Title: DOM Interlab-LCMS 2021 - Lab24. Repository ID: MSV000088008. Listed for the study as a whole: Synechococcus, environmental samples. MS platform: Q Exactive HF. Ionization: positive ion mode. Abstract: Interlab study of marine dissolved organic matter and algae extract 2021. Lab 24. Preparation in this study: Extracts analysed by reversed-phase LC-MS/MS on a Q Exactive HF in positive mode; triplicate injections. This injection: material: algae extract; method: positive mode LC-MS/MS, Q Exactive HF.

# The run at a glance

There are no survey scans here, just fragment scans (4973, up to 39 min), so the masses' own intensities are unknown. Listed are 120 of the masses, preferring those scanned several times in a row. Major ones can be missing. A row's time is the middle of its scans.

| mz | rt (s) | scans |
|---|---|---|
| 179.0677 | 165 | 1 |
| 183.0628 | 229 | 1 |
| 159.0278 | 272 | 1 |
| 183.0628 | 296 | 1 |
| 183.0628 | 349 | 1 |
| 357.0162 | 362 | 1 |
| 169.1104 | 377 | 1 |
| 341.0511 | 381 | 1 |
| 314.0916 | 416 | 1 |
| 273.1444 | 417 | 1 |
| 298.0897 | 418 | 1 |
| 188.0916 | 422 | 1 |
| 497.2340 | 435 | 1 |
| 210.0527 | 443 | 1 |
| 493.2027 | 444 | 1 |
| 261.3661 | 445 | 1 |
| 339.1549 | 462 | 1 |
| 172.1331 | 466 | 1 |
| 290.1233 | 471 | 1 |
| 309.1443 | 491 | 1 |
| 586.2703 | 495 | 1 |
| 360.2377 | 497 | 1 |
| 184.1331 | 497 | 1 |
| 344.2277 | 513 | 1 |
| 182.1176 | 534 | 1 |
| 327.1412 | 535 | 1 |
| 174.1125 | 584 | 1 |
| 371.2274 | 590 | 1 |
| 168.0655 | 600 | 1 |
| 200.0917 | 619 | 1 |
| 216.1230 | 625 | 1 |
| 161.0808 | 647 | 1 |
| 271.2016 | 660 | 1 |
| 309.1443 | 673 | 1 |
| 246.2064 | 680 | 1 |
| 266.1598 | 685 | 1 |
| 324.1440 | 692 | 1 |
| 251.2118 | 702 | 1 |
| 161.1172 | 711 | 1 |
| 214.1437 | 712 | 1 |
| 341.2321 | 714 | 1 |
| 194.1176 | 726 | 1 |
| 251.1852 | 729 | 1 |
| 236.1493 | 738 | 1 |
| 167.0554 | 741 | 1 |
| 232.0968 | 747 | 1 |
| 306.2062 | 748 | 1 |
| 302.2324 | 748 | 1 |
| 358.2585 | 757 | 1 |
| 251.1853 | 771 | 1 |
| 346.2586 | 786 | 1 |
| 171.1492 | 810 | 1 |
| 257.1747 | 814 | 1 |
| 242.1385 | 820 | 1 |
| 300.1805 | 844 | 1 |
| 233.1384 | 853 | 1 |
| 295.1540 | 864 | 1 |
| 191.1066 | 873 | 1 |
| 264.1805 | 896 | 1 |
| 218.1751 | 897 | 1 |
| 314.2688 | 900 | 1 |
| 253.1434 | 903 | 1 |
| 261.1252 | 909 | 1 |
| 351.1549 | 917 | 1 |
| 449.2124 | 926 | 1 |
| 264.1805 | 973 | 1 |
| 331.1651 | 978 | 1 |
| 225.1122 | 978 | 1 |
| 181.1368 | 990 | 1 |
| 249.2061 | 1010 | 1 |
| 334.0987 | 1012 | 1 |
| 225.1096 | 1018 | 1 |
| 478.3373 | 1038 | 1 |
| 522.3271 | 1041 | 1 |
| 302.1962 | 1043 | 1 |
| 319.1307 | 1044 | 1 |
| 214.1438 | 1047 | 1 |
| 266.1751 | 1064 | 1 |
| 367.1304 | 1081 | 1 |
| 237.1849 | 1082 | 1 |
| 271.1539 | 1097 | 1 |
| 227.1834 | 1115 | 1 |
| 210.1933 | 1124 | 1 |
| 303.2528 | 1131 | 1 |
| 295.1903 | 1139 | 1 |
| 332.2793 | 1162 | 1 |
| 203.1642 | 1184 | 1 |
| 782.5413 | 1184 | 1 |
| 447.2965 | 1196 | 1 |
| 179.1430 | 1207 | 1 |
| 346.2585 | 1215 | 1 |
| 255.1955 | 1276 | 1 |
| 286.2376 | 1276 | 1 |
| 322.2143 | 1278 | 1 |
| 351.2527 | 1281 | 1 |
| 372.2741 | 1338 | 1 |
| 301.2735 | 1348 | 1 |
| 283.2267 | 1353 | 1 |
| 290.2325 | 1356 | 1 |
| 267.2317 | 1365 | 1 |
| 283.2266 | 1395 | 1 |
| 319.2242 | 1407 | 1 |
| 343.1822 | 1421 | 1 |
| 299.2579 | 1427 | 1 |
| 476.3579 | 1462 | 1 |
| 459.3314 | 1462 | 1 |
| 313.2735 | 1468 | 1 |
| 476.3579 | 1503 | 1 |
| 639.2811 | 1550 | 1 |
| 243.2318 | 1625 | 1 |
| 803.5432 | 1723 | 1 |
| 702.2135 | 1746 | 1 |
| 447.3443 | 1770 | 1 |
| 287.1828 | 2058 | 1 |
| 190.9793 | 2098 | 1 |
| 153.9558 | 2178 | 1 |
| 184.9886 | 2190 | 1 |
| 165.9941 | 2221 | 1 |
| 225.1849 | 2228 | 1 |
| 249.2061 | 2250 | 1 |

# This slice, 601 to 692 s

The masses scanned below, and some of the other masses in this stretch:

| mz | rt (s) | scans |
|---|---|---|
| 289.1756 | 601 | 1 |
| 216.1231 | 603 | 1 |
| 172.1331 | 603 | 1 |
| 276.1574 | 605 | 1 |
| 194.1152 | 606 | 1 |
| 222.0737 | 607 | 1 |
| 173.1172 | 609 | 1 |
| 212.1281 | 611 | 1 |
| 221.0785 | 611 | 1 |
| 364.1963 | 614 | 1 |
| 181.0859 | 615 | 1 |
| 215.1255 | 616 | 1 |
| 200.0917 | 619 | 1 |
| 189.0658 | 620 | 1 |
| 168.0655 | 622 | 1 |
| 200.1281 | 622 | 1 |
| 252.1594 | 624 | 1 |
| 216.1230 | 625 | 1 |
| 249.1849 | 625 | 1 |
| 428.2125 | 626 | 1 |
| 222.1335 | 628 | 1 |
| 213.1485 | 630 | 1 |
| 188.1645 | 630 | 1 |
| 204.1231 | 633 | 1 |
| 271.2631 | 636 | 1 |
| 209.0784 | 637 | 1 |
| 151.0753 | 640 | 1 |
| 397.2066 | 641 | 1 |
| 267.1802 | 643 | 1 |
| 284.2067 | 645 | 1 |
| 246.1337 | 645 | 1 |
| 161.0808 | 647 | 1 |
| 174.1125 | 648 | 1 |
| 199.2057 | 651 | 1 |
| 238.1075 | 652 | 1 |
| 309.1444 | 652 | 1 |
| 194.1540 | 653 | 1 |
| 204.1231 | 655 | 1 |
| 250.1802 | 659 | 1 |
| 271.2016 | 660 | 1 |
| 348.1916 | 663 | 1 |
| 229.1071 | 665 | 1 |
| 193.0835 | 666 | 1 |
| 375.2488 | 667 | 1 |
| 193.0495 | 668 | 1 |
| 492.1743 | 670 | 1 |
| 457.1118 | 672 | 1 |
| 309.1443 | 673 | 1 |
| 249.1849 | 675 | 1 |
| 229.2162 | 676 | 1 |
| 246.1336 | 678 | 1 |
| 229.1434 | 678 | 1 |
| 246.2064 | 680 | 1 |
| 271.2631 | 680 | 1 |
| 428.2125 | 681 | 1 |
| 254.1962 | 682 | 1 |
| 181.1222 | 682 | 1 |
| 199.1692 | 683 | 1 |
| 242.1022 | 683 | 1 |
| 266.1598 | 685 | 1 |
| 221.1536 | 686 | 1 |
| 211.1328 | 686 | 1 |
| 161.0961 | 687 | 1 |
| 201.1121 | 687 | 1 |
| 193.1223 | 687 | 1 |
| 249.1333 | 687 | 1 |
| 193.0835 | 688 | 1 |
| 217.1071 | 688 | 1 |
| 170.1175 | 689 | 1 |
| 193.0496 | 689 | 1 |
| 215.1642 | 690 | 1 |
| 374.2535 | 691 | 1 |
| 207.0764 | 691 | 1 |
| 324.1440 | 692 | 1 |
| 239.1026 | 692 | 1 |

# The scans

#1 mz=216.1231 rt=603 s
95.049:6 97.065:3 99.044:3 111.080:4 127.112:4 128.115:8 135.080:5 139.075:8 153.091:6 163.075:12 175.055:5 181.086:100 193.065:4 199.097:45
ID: Composition C10H18NO4+; not identified further.
Annotated peaks: 199.097 C10H15O4+ loss of NH3; 181.086 C10H13O3+ loss of H2O + NH3; 163.075 C10H11O2+ loss of 2 H2O + NH3; 153.091 C9H13O2+ loss of CH5NO2; 139.075 C8H11O2+ loss of C2H7NO2; 135.080 C9H11O+; 127.112 C8H15O+ loss of C2H3NO3; 95.049 C6H7O+

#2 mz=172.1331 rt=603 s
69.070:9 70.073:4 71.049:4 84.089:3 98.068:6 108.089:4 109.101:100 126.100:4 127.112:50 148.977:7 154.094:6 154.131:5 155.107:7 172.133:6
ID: Composition C9H18NO2+; not identified further.
Annotated peaks: 172.133 C9H18NO2+ (precursor); 155.107 C9H15O2+ loss of NH3; 127.112 C8H15O+ loss of CH3NO; 109.101 C8H13+ loss of CH5NO2; 69.070 C5H9+

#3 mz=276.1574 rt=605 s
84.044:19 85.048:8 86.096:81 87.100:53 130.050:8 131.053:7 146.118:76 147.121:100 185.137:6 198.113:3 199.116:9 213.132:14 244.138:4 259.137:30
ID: Small ions: 146.118 C7H16NO2+, 130.050 C5H8NO3+, 86.096 C5H12N+, 84.044 C4H6NO+.

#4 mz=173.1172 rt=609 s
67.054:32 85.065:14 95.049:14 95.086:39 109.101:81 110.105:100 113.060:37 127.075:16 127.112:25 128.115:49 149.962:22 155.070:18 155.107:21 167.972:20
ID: Likely formula C9H16O3 ([M+H]+, ion C9H17O3+).
Annotated peaks: 155.107 C9H15O2+ loss of H2O; 127.112 C8H15O+ loss of CH2O2; 127.075 C7H11O2+ loss of C2H6O; 113.060 C6H9O2+ loss of C3H8O; 109.101 C8H13+ loss of CH2O2 + H2O; 95.086 C7H11+ loss of C2H6O3; 95.049 C6H7O+; 85.065 C5H9O+ loss of C4H8O2; 67.054 C5H7+

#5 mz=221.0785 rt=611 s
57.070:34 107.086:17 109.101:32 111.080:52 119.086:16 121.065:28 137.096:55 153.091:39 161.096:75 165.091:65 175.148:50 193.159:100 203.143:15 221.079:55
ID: Likely formula C10H14O4 ([M+Na]+, ion C10H14NaO4+). Another ion of the same compound would help confirm this.
Annotated peaks: 221.079 C10H14NaO4+ (precursor); 153.091 C9H13O2+ loss of CHNaO2; 137.096 C9H13O+ loss of CHNaO3; 121.065 C8H9O+; 119.086 C9H11+; 111.080 C7H11O+; 109.101 C8H13+; 107.086 C8H11+; 57.070 C4H9+

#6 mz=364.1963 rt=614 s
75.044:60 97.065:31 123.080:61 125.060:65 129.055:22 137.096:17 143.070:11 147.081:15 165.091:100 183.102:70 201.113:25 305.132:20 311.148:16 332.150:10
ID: Candidate ion formulas, none certain: C16H30NO8+, score 0.79. Assuming C16H30NO8+: fragment formulas: 311.148 C16H23O6+, 201.113 C10H17O4+, 183.102 C10H15O3+, 165.091 C10H13O2+, 147.081 C10H11O+, 143.070 C7H11O3+, 137.096 C9H13O+, 129.055 C6H9O3+, 125.060 C7H9O2+, 123.080 C8H11O+, 97.065 C6H9O+, 75.044 C3H7O2+.

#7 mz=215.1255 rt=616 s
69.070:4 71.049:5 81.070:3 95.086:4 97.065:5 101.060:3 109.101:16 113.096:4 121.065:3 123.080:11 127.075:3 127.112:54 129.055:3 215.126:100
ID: Candidate ion formulas, none certain: C9H20NaO4+, score 0.17.

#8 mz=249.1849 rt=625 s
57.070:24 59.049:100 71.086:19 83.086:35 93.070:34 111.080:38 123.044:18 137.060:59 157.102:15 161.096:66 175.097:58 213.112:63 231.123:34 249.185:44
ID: Likely formula C16H24O2 ([M+H]+, ion C16H25O2+).
Annotated peaks: 249.185 C16H25O2+ (precursor); 161.096 C11H13O+ loss of C5H12O; 137.060 C8H9O2+; 123.044 C7H7O2+; 111.080 C7H11O+; 93.070 C7H9+; 83.086 C6H11+; 71.086 C5H11+; 59.049 C3H7O+; 57.070 C4H9+

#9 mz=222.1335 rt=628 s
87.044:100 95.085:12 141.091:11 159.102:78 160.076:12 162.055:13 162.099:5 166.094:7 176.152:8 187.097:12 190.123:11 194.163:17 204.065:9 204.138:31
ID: Likely formula C9H16O5 ([M+NH4]+, ion C9H20NO5+).
Annotated peaks: 187.097 C9H15O4+ loss of H2O + NH3; 159.102 C8H15O3+ loss of CH5NO2; 141.091 C8H13O2+; 95.085 C7H11+; 87.044 C4H7O2+

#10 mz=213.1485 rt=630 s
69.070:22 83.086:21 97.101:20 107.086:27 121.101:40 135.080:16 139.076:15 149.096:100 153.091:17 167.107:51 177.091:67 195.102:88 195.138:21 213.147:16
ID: Likely formula C12H20O3 ([M+H]+, ion C12H21O3+).
Annotated peaks: 213.147 C12H21O3+ (precursor); 195.138 C12H19O2+ loss of H2O; 167.107 C10H15O2+ loss of C2H6O; 153.091 C9H13O2+ loss of C3H8O; 149.096 C10H13O+; 139.076 C8H11O2+ loss of C4H10O; 135.080 C9H11O+; 107.086 C8H11+; 97.101 C7H13+; 83.086 C6H11+; 69.070 C5H9+

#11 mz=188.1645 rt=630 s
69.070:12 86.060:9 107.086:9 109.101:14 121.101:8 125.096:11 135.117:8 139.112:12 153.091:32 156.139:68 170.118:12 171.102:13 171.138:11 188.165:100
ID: Likely formula C10H21NO2 ([M+H]+, ion C10H22NO2+).
Annotated peaks: 188.165 C10H22NO2+ (precursor); 171.138 C10H19O2+ loss of NH3; 156.139 C9H18NO+ loss of CH4O; 139.112 C9H15O+; 135.117 C10H15+ loss of 2 H2O + NH3; 125.096 C8H13O+; 109.101 C8H13+; 107.086 C8H11+; 86.060 C4H8NO+; 69.070 C5H9+

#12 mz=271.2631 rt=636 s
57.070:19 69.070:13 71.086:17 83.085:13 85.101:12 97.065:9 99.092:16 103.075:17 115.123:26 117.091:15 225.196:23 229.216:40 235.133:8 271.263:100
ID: Likely formula C17H34O2 ([M+H]+, ion C17H35O2+).
Annotated peaks: 271.263 C17H35O2+ (precursor); 229.216 C14H29O2+ loss of C3H6; 117.091 C6H13O2+; 103.075 C5H11O2+; 97.065 C6H9O+; 85.101 C6H13+; 83.085 C6H11+; 71.086 C5H11+; 69.070 C5H9+; 57.070 C4H9+
Ranked candidates for C17H34O2 [M+H]+: Isopropyl myristate, CCCCCCCCCCCCCC(=O)OC(C)C, p=0.10; Propyl tetradecanoate, CCCCCCCCCCCCCC(=O)OCCC, p=0.04; other, p=0.86

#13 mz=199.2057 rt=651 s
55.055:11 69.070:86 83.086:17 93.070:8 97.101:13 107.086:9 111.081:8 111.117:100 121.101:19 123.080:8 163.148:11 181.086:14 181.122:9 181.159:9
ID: Likely formula C13H26O ([M+H]+, ion C13H27O+).
Annotated peaks: 111.117 C8H15+ loss of C5H12O; 97.101 C7H13+; 83.086 C6H11+; 69.070 C5H9+; 55.055 C4H7+

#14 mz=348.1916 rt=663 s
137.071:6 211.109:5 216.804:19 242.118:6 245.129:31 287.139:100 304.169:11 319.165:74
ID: Candidate ion formulas, none certain: C18H26N3O4+, score 0.84. Top candidate: [M+H]+ of C18H25N3O4. Assuming C18H26N3O4+: assigned ions: 319.165 C17H23N2O4+, 287.139 C16H19N2O3+, 245.129 C14H17N2O2+, 242.118 C15H16NO2+, 137.071 C7H9N2O+.

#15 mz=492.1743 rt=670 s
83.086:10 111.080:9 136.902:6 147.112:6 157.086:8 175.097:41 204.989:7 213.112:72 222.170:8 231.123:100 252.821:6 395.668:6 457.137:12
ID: Mass differences fit H2O + NH3 to 457.137. Small ions: 157.086 C8H13O3+, 111.080 C7H11O+, 83.086 C6H11+. Candidate ion formulas, none certain: C17H34NO13S+, score 0.13.

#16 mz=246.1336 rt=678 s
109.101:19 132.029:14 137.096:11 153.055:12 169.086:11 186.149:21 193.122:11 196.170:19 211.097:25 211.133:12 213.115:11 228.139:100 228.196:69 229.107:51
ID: Tentative composition C11H20NO5+.

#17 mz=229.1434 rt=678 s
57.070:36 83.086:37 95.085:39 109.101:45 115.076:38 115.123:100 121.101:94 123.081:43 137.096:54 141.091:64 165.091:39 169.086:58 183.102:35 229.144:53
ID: Likely formula C12H20O4 ([M+H]+, ion C12H21O4+).
Annotated peaks: 229.144 C12H21O4+ (precursor); 183.102 C10H15O3+ loss of C2H6O; 169.086 C9H13O3+ loss of C3H8O; 165.091 C10H13O2+; 141.091 C8H13O2+ loss of C4H8O2; 137.096 C9H13O+ loss of C3H8O3; 123.081 C8H11O+; 115.076 C6H11O2+; 109.101 C8H13+; 95.085 C7H11+; 83.086 C6H11+; 57.070 C4H9+

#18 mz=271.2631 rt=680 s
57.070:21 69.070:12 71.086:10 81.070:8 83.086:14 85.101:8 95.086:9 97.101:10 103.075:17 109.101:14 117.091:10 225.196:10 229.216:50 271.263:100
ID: Likely formula C17H34O2 ([M+H]+, ion C17H35O2+).
Annotated peaks: 271.263 C17H35O2+ (precursor); 229.216 C14H29O2+ loss of C3H6; 117.091 C6H13O2+; 109.101 C8H13+; 103.075 C5H11O2+; 97.101 C7H13+; 95.086 C7H11+; 85.101 C6H13+; 83.086 C6H11+; 81.070 C6H9+; 71.086 C5H11+; 69.070 C5H9+; 57.070 C4H9+
Ranked candidates for C17H34O2 [M+H]+: Isopropyl myristate, CCCCCCCCCCCCCC(=O)OC(C)C, p=0.19; Propyl tetradecanoate, CCCCCCCCCCCCCC(=O)OCCC, p=0.06; other, p=0.75

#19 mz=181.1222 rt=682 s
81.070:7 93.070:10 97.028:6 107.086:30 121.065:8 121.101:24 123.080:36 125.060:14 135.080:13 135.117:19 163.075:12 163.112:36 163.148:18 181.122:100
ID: Composition C11H17O2+; not identified further.
Annotated peaks: 181.122 C11H17O2+ (precursor); 163.112 C11H15O+ loss of H2O; 135.117 C10H15+ loss of CH2O2; 135.080 C9H11O+ loss of C2H6O; 125.060 C7H9O2+ loss of C4H8; 123.080 C8H11O+ loss of C3H6O; 121.065 C8H9O+ loss of C3H8O; 107.086 C8H11+ loss of C3H6O2; 97.028 C5H5O2+ loss of C6H12; 93.070 C7H9+ loss of C4H8O2; 81.070 C6H9+

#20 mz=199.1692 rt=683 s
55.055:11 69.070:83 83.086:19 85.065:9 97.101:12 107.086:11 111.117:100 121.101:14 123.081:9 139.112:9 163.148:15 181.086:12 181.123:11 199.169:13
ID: Composition C12H23O2+; not identified further.
Annotated peaks: 199.169 C12H23O2+ (precursor); 163.148 C12H19+ loss of 2 H2O; 139.112 C9H15O+ loss of C3H8O; 111.117 C8H15+ loss of C4H8O2; 107.086 C8H11+; 97.101 C7H13+; 85.065 C5H9O+; 83.086 C6H11+; 69.070 C5H9+; 55.055 C4H7+

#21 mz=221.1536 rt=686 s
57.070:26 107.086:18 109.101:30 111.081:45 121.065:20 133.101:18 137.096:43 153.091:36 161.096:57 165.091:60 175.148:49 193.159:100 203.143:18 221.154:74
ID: Likely formula C14H20O2 ([M+H]+, ion C14H21O2+).
Annotated peaks: 221.154 C14H21O2+ (precursor); 203.143 C14H19O+ loss of H2O; 193.159 C13H21O+ loss of CO; 175.148 C13H19+ loss of CH2O2; 165.091 C10H13O2+ loss of C4H8; 161.096 C11H13O+ loss of C3H8O; 153.091 C9H13O2+ loss of C5H8; 137.096 C9H13O+ loss of C5H8O; 133.101 C10H13+ loss of C4H8O2; 121.065 C8H9O+; 111.081 C7H11O+; 109.101 C8H13+; 107.086 C8H11+; 57.070 C4H9+
Ranked candidates for C14H20O2 [M+H]+: 2,6-Di-tert-butyl-1,4-benzoquinone, CC(C)(C)C1=CC(=O)C=C(C(C)(C)C)C1=O, p=0.09; 3,5-Di-tert-butyl-o-benzoquinone, CC(C)(C)C1=CC(=O)C(=O)C(C(C)(C)C)=C1, p=0.04; CC(C)(C)C1=CC(=O)C(C(C)(C)C)=CC1=O, p=0.04; other, p=0.83

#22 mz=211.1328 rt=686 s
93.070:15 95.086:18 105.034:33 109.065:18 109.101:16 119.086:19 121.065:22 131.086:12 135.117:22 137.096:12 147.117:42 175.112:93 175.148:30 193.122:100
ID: Likely formula C12H18O3 ([M+H]+, ion C12H19O3+).
Annotated peaks: 193.122 C12H17O2+ loss of H2O; 175.112 C12H15O+ loss of 2 H2O; 147.117 C11H15+ loss of CH2O2 + H2O; 137.096 C9H13O+ loss of C3H6O2; 135.117 C10H15+ loss of C2H4O3; 131.086 C10H11+; 121.065 C8H9O+ loss of C4H10O2; 119.086 C9H11+ loss of C3H8O3; 109.101 C8H13+; 109.065 C7H9O+; 105.034 C7H5O+; 95.086 C7H11+; 93.070 C7H9+

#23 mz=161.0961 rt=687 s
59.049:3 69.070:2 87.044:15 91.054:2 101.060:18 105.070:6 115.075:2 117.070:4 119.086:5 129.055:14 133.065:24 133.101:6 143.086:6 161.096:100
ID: Composition C11H13O+; not identified further.
Annotated peaks: 161.096 C11H13O+ (precursor); 143.086 C11H11+ loss of H2O; 133.101 C10H13+ loss of CO; 133.065 C9H9O+ loss of C2H4; 119.086 C9H11+ loss of C2H2O; 117.070 C9H9+ loss of C2H4O; 105.070 C8H9+ loss of C3H4O; 91.054 C7H7+ loss of C4H6O; 69.070 C5H9+ loss of C6H4O; 59.049 C3H7O+

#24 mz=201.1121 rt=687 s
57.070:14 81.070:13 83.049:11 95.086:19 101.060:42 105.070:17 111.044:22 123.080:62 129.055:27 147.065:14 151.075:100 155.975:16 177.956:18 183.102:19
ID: Composition C10H17O4+; not identified further.
Annotated peaks: 183.102 C10H15O3+ loss of H2O; 151.075 C9H11O2+; 147.065 C6H11O4+ loss of C4H6; 129.055 C6H9O3+ loss of C4H8O; 123.080 C8H11O+ loss of C2H6O3; 111.044 C6H7O2+ loss of C4H10O2; 105.070 C8H9+; 101.060 C5H9O2+; 95.086 C7H11+; 83.049 C5H7O+; 81.070 C6H9+; 57.070 C4H9+

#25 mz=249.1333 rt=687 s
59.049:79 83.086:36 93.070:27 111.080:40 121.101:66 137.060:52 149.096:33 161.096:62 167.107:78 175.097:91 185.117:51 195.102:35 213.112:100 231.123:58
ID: Tentatively the lipid MG 8:1;O2 (C11H20O6, [M+H]+).
Annotated peaks: 231.123 C11H19O5+ loss of H2O; 213.112 C11H17O4+ loss of 2 H2O; 195.102 C11H15O3+ loss of 3 H2O; 185.117 C10H17O3+ loss of CH2O2 + H2O; 175.097 C8H15O4+ loss of C3H6O2; 167.107 C10H15O2+; 149.096 C10H13O+; 137.060 C8H9O2+; 111.080 C7H11O+; 93.070 C7H9+; 83.086 C6H11+; 59.049 C3H7O+

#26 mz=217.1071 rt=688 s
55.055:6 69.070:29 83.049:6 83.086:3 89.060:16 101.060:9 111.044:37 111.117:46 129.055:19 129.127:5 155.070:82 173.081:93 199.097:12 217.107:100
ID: Tentative composition C10H17O5+.
Annotated peaks: 217.107 C10H17O5+ (precursor); 199.097 C10H15O4+ loss of H2O; 173.081 C8H13O4+ loss of C2H4O; 155.070 C8H11O3+ loss of C2H6O2; 129.127 C8H17O+ loss of C2O4; 129.055 C6H9O3+ loss of C4H8O2; 111.117 C8H15+; 111.044 C6H7O2+; 101.060 C5H9O2+; 89.060 C4H9O2+; 83.049 C5H7O+; 69.070 C5H9+; 55.055 C4H7+

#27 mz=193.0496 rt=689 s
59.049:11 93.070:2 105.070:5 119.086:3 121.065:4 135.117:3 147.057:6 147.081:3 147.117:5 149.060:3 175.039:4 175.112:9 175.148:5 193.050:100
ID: Likely formula C10H8O4 ([M+H]+, ion C10H9O4+).

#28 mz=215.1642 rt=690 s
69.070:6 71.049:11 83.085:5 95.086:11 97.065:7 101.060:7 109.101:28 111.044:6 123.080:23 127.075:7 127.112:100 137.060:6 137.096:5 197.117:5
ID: Likely formula C12H22O3 ([M+H]+, ion C12H23O3+).
Annotated peaks: 137.096 C9H13O+; 127.112 C8H15O+ loss of C4H8O2; 127.075 C7H11O2+ loss of C5H12O; 111.044 C6H7O2+; 109.101 C8H13+; 101.060 C5H9O2+; 97.065 C6H9O+; 95.086 C7H11+; 83.085 C6H11+; 71.049 C4H7O+; 69.070 C5H9+

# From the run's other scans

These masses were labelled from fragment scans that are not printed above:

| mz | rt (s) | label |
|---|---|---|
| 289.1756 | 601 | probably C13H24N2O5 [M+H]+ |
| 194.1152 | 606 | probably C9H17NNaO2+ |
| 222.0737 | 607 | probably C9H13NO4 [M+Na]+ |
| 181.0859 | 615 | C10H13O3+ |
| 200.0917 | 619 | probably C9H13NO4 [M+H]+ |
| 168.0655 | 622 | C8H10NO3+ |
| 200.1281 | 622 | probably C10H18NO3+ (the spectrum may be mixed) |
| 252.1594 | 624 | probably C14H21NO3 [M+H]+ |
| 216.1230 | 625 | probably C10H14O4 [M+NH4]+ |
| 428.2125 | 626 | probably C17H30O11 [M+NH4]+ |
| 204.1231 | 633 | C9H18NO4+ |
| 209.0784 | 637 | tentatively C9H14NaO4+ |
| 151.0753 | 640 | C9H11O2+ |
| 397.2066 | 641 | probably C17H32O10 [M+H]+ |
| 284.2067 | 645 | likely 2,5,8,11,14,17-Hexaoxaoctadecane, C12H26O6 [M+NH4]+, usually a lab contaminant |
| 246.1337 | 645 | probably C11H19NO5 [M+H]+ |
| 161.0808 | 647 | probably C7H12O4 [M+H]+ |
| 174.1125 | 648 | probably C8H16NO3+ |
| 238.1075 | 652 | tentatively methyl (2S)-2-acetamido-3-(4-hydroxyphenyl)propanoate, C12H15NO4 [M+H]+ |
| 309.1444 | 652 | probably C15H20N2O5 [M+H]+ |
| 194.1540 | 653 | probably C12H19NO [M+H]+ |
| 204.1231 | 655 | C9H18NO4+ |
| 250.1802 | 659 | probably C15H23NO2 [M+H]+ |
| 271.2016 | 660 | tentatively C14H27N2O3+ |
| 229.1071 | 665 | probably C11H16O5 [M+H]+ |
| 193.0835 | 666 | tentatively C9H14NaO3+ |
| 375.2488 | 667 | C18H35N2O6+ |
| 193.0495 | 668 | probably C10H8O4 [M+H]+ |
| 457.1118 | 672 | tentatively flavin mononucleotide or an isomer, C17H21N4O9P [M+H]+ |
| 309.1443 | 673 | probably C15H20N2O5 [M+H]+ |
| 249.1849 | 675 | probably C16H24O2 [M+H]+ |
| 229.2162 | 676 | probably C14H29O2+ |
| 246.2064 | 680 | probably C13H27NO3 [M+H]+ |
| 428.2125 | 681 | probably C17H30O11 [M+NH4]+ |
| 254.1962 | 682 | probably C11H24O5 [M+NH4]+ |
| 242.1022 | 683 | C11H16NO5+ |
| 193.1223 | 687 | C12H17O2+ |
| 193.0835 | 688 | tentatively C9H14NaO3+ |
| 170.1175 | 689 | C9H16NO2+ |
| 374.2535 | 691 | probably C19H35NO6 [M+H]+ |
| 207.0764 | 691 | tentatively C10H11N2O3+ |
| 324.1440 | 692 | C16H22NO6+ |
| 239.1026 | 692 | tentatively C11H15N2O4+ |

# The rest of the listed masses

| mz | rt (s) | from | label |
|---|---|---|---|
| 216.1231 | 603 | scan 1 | C10H18NO4+ |
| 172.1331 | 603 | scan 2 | C9H18NO2+ |
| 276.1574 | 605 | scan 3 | unassigned |
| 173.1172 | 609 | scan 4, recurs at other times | probably C9H16O3 [M+H]+ (perhaps background, or a peak's tail) |
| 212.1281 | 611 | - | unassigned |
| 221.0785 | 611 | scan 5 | probably C10H14O4 [M+Na]+ |
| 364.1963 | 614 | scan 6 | unassigned |
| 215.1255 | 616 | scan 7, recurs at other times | unassigned (perhaps background, or a peak's tail) |
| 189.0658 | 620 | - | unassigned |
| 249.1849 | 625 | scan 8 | probably C16H24O2 [M+H]+ |
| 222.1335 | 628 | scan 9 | probably C9H16O5 [M+NH4]+ |
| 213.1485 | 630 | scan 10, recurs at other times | probably C12H20O3 [M+H]+ (perhaps background, or a peak's tail) |
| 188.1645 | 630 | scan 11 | probably C10H21NO2 [M+H]+ |
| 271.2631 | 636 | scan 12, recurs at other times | probably C17H34O2 [M+H]+ (perhaps background, or a peak's tail) |
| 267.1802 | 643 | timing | probably [M+H]+ of the molecule that gives 284.2067 (likely 2,5,8,11,14,17-Hexaoxaoctadecane), usually a lab contaminant |
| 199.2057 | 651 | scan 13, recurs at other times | probably C13H26O [M+H]+ (perhaps background, or a peak's tail) |
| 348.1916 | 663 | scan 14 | unassigned |
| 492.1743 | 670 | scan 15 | unassigned |
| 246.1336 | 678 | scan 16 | tentatively C11H20NO5+ |
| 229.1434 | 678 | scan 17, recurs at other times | probably C12H20O4 [M+H]+ (perhaps background, or a peak's tail) |
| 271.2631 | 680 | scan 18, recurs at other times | probably C17H34O2 [M+H]+ (perhaps background, or a peak's tail) |
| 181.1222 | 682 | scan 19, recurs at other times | C11H17O2+ (perhaps background, or a peak's tail) |
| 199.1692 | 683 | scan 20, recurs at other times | C12H23O2+ (perhaps background, or a peak's tail) |
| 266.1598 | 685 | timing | probably [M+NH4]+ of the molecule that gives 249.1333 (tentatively MG 8:1;O2) |
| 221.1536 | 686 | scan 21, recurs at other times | probably C14H20O2 [M+H]+ (perhaps background, or a peak's tail) |
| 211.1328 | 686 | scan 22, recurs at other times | probably C12H18O3 [M+H]+ (perhaps background, or a peak's tail) |
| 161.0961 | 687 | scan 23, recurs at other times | C11H13O+ (perhaps background, or a peak's tail) |
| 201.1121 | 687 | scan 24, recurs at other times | C10H17O4+ (perhaps background, or a peak's tail) |
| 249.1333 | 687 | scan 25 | tentatively MG 8:1;O2, C11H20O6 [M+H]+ |
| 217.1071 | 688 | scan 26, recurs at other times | tentatively C10H17O5+ (perhaps background, or a peak's tail) |
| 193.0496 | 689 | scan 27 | probably C10H8O4 [M+H]+ |
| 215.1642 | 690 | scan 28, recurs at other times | probably C12H22O3 [M+H]+ (perhaps background, or a peak's tail) |

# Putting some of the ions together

- At 645 s, 2 masses probably come from one molecule, likely 2,5,8,11,14,17-Hexaoxaoctadecane (C12H26O6), usually a lab contaminant: 284.2067 [M+NH4]+ and 267.1802 [M+H]+.
- At 687 s, 2 masses probably come from one molecule, tentatively MG 8:1;O2 (C11H20O6): 249.1333 [M+H]+ and 266.1598 [M+NH4]+.